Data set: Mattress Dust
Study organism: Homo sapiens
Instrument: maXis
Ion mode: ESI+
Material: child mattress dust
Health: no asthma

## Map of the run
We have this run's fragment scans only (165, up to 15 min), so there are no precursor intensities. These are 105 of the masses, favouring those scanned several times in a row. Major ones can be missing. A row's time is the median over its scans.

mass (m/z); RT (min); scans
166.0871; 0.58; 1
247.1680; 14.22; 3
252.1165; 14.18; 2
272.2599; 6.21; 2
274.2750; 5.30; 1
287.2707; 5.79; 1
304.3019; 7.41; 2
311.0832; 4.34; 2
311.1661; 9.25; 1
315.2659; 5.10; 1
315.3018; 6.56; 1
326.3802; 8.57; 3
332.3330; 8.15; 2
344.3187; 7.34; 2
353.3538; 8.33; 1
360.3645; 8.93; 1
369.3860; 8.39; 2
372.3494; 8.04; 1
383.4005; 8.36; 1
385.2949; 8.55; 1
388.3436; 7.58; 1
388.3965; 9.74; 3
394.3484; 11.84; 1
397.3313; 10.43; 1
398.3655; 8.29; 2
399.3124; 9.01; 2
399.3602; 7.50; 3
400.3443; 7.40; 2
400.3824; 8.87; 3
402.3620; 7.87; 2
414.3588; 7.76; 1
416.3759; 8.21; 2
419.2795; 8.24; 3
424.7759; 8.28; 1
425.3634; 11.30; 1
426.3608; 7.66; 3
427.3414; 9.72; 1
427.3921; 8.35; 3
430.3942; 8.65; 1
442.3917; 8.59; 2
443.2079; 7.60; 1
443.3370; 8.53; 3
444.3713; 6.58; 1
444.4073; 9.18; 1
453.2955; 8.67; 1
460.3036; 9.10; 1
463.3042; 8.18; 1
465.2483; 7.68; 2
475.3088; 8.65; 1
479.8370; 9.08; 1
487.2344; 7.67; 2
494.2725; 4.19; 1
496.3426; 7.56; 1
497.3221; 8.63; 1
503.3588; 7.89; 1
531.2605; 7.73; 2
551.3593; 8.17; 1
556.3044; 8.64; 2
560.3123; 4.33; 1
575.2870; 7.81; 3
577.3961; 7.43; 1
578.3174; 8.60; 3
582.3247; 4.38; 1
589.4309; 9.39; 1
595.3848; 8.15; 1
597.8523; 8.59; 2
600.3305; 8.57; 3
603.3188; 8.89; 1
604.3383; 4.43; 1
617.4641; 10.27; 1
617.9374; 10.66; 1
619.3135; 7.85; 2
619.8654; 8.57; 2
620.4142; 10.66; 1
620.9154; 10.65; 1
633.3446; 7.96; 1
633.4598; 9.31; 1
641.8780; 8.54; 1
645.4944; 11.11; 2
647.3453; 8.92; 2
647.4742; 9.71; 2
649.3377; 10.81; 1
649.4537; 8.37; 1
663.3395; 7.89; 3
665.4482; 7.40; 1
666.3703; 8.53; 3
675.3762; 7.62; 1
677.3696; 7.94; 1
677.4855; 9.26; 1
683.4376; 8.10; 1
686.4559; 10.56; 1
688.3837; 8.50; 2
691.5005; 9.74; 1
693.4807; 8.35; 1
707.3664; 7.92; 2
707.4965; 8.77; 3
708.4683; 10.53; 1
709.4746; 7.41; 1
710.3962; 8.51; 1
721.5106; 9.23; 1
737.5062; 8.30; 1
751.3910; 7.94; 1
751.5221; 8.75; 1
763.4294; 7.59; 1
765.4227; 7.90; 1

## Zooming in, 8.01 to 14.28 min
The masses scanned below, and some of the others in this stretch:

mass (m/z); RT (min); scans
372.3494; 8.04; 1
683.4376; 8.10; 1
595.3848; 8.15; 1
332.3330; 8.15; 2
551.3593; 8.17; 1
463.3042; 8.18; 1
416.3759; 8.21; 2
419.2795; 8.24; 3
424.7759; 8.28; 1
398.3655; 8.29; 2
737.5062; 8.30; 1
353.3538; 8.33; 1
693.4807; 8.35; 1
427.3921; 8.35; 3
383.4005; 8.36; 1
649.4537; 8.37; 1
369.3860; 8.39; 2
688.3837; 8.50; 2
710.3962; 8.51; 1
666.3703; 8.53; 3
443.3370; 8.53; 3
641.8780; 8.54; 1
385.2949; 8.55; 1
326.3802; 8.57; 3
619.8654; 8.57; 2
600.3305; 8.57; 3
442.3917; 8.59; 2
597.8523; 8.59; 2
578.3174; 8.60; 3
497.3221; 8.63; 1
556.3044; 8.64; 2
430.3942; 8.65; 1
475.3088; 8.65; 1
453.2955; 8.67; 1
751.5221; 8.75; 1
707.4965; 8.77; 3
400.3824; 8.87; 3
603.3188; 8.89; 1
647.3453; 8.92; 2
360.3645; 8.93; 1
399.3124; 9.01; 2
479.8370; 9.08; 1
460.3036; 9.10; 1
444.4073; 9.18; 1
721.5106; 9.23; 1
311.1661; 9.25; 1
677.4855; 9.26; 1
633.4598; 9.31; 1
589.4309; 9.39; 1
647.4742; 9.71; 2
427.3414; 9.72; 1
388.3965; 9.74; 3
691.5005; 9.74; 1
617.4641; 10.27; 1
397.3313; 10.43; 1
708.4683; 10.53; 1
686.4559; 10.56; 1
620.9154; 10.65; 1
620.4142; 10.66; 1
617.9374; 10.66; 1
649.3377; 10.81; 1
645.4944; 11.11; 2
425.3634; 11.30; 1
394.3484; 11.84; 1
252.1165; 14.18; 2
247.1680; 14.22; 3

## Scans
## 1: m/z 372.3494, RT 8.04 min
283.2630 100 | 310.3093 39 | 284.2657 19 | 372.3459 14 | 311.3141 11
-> Ion C22H46NO3+, likely [M+H]+ of C22H45NO3; structure open.
Possible structures for C22H46NO3 [M]+ (probability): 0.11 2-hexadecanoyloxyethyl-(2-hydroxyethyl)-dimethylazanium, CCCCCCCCCCCCCCCC(=O)OCC[N+](C)(C)CCO | 0.89 other
Fragment ions: 372.3459 C22H46NO3+ precursor | 310.3093 C20H40NO+ (C2H6O2 lost) | 283.2630 C18H35O2+ (C4H11NO lost)

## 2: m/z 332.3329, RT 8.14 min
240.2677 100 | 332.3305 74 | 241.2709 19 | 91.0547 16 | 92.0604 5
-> [M]+ of C23H42N; a weak lead is dodecyl-[(4-ethylphenyl)methyl]-dimethylazanium, CCCCCCCCCCCC[N+](C)(C)Cc1ccc(CC)cc1 or something close to it. This scan alone may not settle the call.
Fragment ions: 332.3305 C23H42N+ precursor | 240.2677 C16H34N+ (C7H8 lost) | 91.0547 C7H7+

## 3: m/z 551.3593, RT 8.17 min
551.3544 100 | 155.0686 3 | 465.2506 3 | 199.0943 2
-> Best ion formula, uncertain: C31H51O8+. This scan alone may not settle the call.
Fragment ions: 551.3544 C31H51O8+ precursor | 465.2506 C25H37O8+ (C6H14 lost) | 199.0943 C10H15O4+ | 155.0686 C8H11O3+

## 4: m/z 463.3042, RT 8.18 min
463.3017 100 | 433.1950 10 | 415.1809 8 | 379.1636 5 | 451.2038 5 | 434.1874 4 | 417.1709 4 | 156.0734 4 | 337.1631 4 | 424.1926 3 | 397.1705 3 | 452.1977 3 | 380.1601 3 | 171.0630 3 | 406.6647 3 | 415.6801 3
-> Best ion formula, uncertain: C25H44NaO6+. This ion alone may not settle the call.

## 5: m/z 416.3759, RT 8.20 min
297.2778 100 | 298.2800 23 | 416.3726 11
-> Best ion formula, uncertain: C24H50NO4+.
Possible structures for C24H50NO4 [M]+ (probability): 0.11 CCCCCCCCCCCCCCCCC(=O)OCC[N+](C)(CCO)CCO (in silico) | 0.89 other
Fragment ions: 416.3726 C24H50NO4+ precursor | 297.2778 C19H37O2+ (C5H13NO2 lost)

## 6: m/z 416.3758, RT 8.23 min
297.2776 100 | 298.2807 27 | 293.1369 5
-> Best ion formula, uncertain: C24H50NO4+.
Possible structures for C24H50NO4 [M]+ (probability): 0.11 CCCCCCCCCCCCCCCCC(=O)OCC[N+](C)(CCO)CCO (in silico) | 0.89 other
Fragment ions: 297.2776 C19H37O2+ (C5H13NO2 lost)

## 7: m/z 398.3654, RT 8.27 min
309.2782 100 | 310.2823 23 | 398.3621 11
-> [M]+ of C24H48NO3; a weak lead is CCCCCCCCC=CCCCCCCCC(=O)OCC[N+](C)(C)CCO or something close to it.
Fragment ions: 398.3621 C24H48NO3+ precursor | 309.2782 C20H37O2+ (C4H11NO lost)

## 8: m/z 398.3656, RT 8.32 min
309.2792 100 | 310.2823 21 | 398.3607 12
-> [M]+ of C24H48NO3; a weak lead is CCCCCCCCC=CCCCCCCCC(=O)OCC[N+](C)(C)CCO or something close to it.
Fragment ions: 398.3607 C24H48NO3+ precursor | 309.2792 C20H37O2+ (C4H11NO lost)

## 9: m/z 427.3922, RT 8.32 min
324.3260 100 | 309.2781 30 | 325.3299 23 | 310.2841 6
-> [M+H]+ of C25H50N2O3; a weak lead is carboxymethyl-dimethyl-[3-(octadecanoylamino)propyl]azanium, CCCCCCCCCCCCCCCCCC(=O)NCCC[N+](C)(C)CC(=O)[O-] or something close to it.
Fragment ions: 324.3260 C21H42NO+ (C4H9NO2 lost) | 309.2781 C20H37O2+ (C5H14N2O lost)

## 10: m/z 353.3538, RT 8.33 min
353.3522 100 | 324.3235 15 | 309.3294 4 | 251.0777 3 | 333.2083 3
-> Best ion formula, uncertain: C22H45N2O+.
Fragment ions: 353.3522 C22H45N2O+ precursor | 324.3235 C21H42NO+ (CH3N lost) | 309.3294 C20H41N2+ (C2H4O lost)

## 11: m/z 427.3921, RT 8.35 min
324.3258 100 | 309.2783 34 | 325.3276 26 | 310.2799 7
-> [M+H]+ of C25H50N2O3; a weak lead is carboxymethyl-dimethyl-[3-(octadecanoylamino)propyl]azanium, CCCCCCCCCCCCCCCCCC(=O)NCCC[N+](C)(C)CC(=O)[O-] or something close to it.
Fragment ions: 324.3258 C21H42NO+ (C4H9NO2 lost) | 309.2783 C20H37O2+ (C5H14N2O lost)

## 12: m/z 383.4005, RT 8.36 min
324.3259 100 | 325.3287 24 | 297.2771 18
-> [M]+ of C24H51N2O; a weak lead is trimethyl-[3-(octadecanoylamino)propyl]azanium, CCCCCCCCCCCCCCCCCC(=O)NCCC[N+](C)(C)C or something close to it.
Possible structures for C24H51N2O [M]+ (probability): 0.42 trimethyl-[3-(octadecanoylamino)propyl]azanium, CCCCCCCCCCCCCCCCCC(=O)NCCC[N+](C)(C)C | 0.04 trimethyl-[2-[methyl(octadecanoyl)amino]ethyl]azanium, CCCCCCCCCCCCCCCCCC(=O)N(C)CC[N+](C)(C)C | 0.54 other
Fragment ions: 324.3259 C21H42NO+ (C3H9N lost)

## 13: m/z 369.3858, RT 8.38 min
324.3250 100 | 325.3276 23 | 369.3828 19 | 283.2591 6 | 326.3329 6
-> [M+H]+ of C23H48N2O; probably Stearamidopropyl dimethylamine, CCCCCCCCCCCCCCCCCC(=O)NCCCN(C)C or a near isomer.
Fragment ions: 369.3828 C23H49N2O+ precursor | 324.3250 C21H42NO+ (C2H7N lost)

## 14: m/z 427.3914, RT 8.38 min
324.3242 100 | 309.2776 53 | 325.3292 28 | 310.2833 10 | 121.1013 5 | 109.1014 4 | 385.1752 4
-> [M+H]+ of C25H50N2O3; a weak lead is carboxymethyl-dimethyl-[3-(octadecanoylamino)propyl]azanium, CCCCCCCCCCCCCCCCCC(=O)NCCC[N+](C)(C)CC(=O)[O-] or something close to it.
Fragment ions: 324.3242 C21H42NO+ (C4H9NO2 lost) | 309.2776 C20H37O2+ (C5H14N2O lost) | 121.1013 C9H13+ | 109.1014 C8H13+

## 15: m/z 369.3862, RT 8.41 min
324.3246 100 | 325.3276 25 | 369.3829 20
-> [M+H]+ of C23H48N2O; probably Stearamidopropyl dimethylamine, CCCCCCCCCCCCCCCCCC(=O)NCCCN(C)C or a near isomer.
Fragment ions: 369.3829 C23H49N2O+ precursor | 324.3246 C21H42NO+ (C2H7N lost)

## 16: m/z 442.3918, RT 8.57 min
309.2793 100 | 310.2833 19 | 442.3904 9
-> Tentative formulas, best first: C26H52NO4+, score 0.36.

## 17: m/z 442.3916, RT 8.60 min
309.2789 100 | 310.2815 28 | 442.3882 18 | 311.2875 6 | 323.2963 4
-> Best ion formula, uncertain: C26H52NO4+. This scan alone may not settle the call.
Fragment ions: 442.3882 C26H52NO4+ precursor | 323.2963 C21H39O2+ (C5H13NO2 lost) | 309.2789 C20H37O2+ (C6H15NO2 lost)

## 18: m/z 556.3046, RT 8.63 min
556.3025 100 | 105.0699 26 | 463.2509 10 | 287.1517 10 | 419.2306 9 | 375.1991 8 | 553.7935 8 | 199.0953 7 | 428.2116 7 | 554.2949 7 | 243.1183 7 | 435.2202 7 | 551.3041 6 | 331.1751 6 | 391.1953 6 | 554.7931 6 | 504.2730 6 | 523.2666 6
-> Tentative formulas, best first: C35H42NO5+, score 0.18.

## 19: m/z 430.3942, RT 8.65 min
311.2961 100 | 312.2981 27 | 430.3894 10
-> [M]+ of C25H52NO4; a weak lead is bis(2-hydroxyethyl)-methyl-(2-octadecanoyloxyethyl)azanium, CCCCCCCCCCCCCCCCCC(=O)OCC[N+](C)(CCO)CCO or something close to it.
Fragment ions: 430.3894 C25H52NO4+ precursor | 311.2961 C20H39O2+ (C5H13NO2 lost)

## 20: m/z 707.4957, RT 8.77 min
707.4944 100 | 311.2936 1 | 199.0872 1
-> Ion C35H72NaO12+, likely [M+Na]+ of C35H72O12; structure open. This ion alone may not settle the call.
Fragment ions: 707.4944 C35H72NaO12+ precursor | 311.2936 C20H39O2+

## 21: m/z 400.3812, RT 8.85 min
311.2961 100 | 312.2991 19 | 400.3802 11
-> [M]+ of C24H50NO3; a weak lead is 2-hydroxyethyl-dimethyl-(2-octadecanoyloxyethyl)azanium, CCCCCCCCCCCCCCCCCC(=O)OCC[N+](C)(C)CCO or something close to it.
Fragment ions: 400.3802 C24H50NO3+ precursor | 311.2961 C20H39O2+ (C4H11NO lost)

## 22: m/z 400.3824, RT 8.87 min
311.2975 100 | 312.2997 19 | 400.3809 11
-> [M]+ of C24H50NO3; a weak lead is 2-hydroxyethyl-dimethyl-(2-octadecanoyloxyethyl)azanium, CCCCCCCCCCCCCCCCCC(=O)OCC[N+](C)(C)CCO or something close to it.
Fragment ions: 400.3809 C24H50NO3+ precursor | 311.2975 C20H39O2+ (C4H11NO lost)

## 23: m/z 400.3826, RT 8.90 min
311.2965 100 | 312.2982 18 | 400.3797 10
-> [M]+ of C24H50NO3; a weak lead is 2-hydroxyethyl-dimethyl-(2-octadecanoyloxyethyl)azanium, CCCCCCCCCCCCCCCCCC(=O)OCC[N+](C)(C)CCO or something close to it.
Fragment ions: 400.3797 C24H50NO3+ precursor | 311.2965 C20H39O2+ (C4H11NO lost)

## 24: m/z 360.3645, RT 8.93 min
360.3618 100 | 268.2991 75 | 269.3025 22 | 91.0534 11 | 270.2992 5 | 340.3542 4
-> [M]+ of C25H46N; probably Cetalkonium, CCCCCCCCCCCCCCCC[N+](C)(C)Cc1ccccc1 or a near isomer.
Fragment ions: 360.3618 C25H46N+ precursor | 268.2991 C18H38N+ (C7H8 lost) | 91.0534 C7H7+

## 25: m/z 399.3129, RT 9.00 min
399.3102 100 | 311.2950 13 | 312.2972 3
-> [M+Na]+ of C21H44O5; a weak lead is 2-[2-[2-(2-tridecan-7-yloxyethoxy)ethoxy]ethoxy]ethanol, CCCCCCC(CCCCCC)OCCOCCOCCOCCO or something close to it. This ion alone may not settle the call.
Fragment ions: 399.3102 C21H44NaO5+ precursor | 311.2950 C20H39O2+

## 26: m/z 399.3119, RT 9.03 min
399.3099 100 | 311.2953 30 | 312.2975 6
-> Ion C21H44NaO5+, likely [M+Na]+ of C21H44O5; structure open. This ion alone may not settle the call.
Fragment ions: 399.3099 C21H44NaO5+ precursor | 311.2953 C20H39O2+

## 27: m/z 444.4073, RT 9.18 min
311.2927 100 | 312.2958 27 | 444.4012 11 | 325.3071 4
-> Best ion formula, uncertain: C26H54NO4+.
Possible structures for C26H54NO4 [M]+ (probability): 0.11 CCCCCCCCCCCCCCCCCC(=O)OCC[N+](C)(C)CCOCCO (in silico) | 0.89 other
Fragment ions: 444.4012 C26H54NO4+ precursor | 325.3071 C21H41O2+ (C5H13NO2 lost) | 311.2927 C20H39O2+ (C6H15NO2 lost)

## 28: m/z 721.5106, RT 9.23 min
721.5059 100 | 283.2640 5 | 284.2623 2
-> Ion C36H74NaO12+, likely [M+Na]+ of C36H74O12; structure open. This ion alone may not settle the call.
Fragment ions: 721.5059 C36H74NaO12+ precursor | 283.2640 C18H35O2+

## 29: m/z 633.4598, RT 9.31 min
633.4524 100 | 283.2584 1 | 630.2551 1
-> The ion is C32H66NaO10+. This ion alone may not settle the call.

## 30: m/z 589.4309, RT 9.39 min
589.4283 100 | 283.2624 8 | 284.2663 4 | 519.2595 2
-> Best ion formula, uncertain: C32H61O9+.
Possible structures for C32H60O9 [M+H]+ (probability): 0.24 C=C(C)C(=O)OCCOCCOCCOCCOCCOCCOC(=O)CCCCCCCCCCCCCCC | 0.76 other
Fragment ions: 589.4283 C32H61O9+ precursor | 283.2624 C18H35O2+

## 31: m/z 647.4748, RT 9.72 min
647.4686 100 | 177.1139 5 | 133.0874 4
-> Ion C33H68NaO10+, likely [M+Na]+ of C33H68O10; structure open. This ion alone may not settle the call.
Fragment ions: 647.4686 C33H68NaO10+ precursor | 177.1139 C8H17O4+ | 133.0874 C6H13O3+

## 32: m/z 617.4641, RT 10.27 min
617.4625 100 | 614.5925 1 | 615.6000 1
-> Best ion formula, uncertain: C32H66NaO9+. This ion alone may not settle the call.

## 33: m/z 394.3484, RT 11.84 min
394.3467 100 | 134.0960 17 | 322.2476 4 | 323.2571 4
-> [M+H]+ of C28H43N, probably DODPA, CC(C)(C)CC(C)(C)c1ccc(Nc2ccc(C(C)(C)CC(C)(C)C)cc2)cc1.
Possible structures for C28H43N [M+H]+ (probability): 0.71 DODPA, CC(C)(C)CC(C)(C)c1ccc(Nc2ccc(C(C)(C)CC(C)(C)C)cc2)cc1 | 0.12 CCCCCC(C)(C)c1ccc(Nc2ccc(C(C)(C)CCCCC)cc2)cc1 | 0.04 CCC(C)(C)C(C)(C)c1ccc(Nc2ccc(C(C)(C)C(C)(C)CC)cc2)cc1 | 0.13 other
Fragment ions: 394.3467 C28H44N+ precursor | 134.0960 C9H12N+

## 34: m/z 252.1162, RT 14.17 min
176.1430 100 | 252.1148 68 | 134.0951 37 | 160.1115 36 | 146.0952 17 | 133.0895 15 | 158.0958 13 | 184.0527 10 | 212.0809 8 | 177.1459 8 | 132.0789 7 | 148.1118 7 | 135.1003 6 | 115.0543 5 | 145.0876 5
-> Precursor loses C5H8 to 184.0527. Tentative formulas, best first: C12H18N3OS+, score 0.57; C14H19ClNO+, score 0.09. Top candidate: [M+H]+ of C12H17N3OS. If C12H18N3OS+: fragments: 184.0527 C7H10N3OS+, 176.1430 C12H18N+, 160.1115 C11H14N+, 158.0958 C11H12N+, 148.1118 C10H14N+, 146.0952 C10H12N+, 134.0951 C9H12N+, 132.0789 C9H10N+, 115.0543 C9H7+.

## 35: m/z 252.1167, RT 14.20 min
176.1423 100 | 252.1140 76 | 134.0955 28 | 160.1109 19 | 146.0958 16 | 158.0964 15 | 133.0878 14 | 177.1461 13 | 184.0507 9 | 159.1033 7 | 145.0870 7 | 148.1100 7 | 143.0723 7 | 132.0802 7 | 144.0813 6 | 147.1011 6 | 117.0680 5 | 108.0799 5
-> Tentative formulas, best first: C12H18N3OS+, score 0.26.

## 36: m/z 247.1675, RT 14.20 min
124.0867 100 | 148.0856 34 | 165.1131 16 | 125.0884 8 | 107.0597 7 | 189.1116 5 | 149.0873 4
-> Best ion formula, uncertain: C12H19N6+.
Fragment ions: 189.1116 C10H13N4+ (C2H6N2 lost) | 165.1131 C8H13N4+ (C4H6N2 lost) | 148.0856 C8H10N3+ (C4H9N3 lost) | 124.0867 C6H10N3+ (C6H9N3 lost) | 107.0597 C6H7N2+ (C6H12N4 lost)

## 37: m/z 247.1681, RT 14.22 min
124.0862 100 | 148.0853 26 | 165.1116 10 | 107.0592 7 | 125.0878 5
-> Best ion formula, uncertain: C12H19N6+.
Fragment ions: 165.1116 C8H13N4+ (C4H6N2 lost) | 148.0853 C8H10N3+ (C4H9N3 lost) | 124.0862 C6H10N3+ (C6H9N3 lost) | 107.0592 C6H7N2+ (C6H12N4 lost)

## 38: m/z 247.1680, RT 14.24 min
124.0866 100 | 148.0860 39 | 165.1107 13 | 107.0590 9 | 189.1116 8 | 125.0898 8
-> Best ion formula, uncertain: C12H19N6+.
Fragment ions: 189.1116 C10H13N4+ (C2H6N2 lost) | 148.0860 C8H10N3+ (C4H9N3 lost) | 124.0866 C6H10N3+ (C6H9N3 lost) | 107.0590 C6H7N2+ (C6H12N4 lost)

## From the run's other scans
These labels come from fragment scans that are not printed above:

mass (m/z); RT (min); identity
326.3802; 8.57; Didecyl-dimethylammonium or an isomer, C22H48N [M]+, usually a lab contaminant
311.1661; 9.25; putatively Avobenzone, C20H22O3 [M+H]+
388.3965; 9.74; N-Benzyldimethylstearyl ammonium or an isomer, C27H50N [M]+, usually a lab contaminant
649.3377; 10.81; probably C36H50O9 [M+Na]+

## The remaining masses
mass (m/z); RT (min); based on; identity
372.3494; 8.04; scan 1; probably C22H45NO3 [M+H]+
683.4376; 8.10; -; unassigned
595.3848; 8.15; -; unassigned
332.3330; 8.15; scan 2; tentatively dodecyl-[(4-ethylphenyl)methyl]-dimethylazanium or an isomer, C23H42N [M]+, usually a lab contaminant
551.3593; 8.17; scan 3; tentatively C31H51O8+
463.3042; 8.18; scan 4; tentatively C25H44NaO6+
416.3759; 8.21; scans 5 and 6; tentatively C24H50NO4+
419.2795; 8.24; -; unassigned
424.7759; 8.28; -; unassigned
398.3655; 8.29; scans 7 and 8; tentatively CCCCCCCCC=CCCCCCCCC(=O)OCC[N+](C)(C)CCO or an isomer, C24H48NO3 [M]+, usually a lab contaminant
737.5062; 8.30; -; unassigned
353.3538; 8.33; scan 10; tentatively C22H45N2O+
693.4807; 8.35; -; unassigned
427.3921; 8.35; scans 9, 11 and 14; tentatively carboxymethyl-dimethyl-[3-(octadecanoylamino)propyl]azanium or an isomer, C25H50N2O3 [M+H]+, usually a lab contaminant
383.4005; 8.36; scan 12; tentatively trimethyl-[3-(octadecanoylamino)propyl]azanium or an isomer, C24H51N2O [M]+
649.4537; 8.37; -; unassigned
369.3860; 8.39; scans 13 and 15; likely Stearamidopropyl dimethylamine or an isomer, C23H48N2O [M+H]+, usually a lab contaminant
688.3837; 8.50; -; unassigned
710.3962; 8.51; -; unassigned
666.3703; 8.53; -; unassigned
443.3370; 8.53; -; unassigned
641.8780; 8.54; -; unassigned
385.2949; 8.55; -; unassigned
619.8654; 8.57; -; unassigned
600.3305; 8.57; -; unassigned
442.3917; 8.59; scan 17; tentatively C26H52NO4+
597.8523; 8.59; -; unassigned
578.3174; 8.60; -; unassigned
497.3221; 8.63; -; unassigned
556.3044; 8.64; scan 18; unassigned
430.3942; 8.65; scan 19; tentatively bis(2-hydroxyethyl)-methyl-(2-octadecanoyloxyethyl)azanium or an isomer, C25H52NO4 [M]+, usually a lab contaminant
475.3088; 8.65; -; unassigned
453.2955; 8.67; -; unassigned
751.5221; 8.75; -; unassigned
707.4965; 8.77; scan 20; probably C35H72O12 [M+Na]+
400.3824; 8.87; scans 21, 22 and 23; tentatively 2-hydroxyethyl-dimethyl-(2-octadecanoyloxyethyl)azanium or an isomer, C24H50NO3 [M]+, usually a lab contaminant
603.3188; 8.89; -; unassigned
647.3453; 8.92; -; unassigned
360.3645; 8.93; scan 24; likely Cetalkonium or an isomer, C25H46N [M]+, usually a lab contaminant
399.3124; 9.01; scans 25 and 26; tentatively 2-[2-[2-(2-tridecan-7-yloxyethoxy)ethoxy]ethoxy]ethanol or an isomer, C21H44O5 [M+Na]+, usually a lab contaminant
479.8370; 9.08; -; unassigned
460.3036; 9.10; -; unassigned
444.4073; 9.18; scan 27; tentatively C26H54NO4+
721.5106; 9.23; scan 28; probably C36H74O12 [M+Na]+
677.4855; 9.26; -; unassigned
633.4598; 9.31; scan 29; probably C32H66NaO10+
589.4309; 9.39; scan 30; tentatively C32H61O9+
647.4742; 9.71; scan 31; probably C33H68O10 [M+Na]+
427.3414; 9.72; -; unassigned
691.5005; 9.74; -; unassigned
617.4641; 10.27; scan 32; tentatively C32H66NaO9+
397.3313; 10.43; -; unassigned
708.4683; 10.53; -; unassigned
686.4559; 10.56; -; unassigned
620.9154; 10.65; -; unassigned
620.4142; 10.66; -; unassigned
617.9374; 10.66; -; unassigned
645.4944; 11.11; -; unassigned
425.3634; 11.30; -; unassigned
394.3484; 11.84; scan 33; likely DODPA, C28H43N [M+H]+, usually a lab contaminant
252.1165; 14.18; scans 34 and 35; unassigned
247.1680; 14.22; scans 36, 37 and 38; tentatively C12H19N6+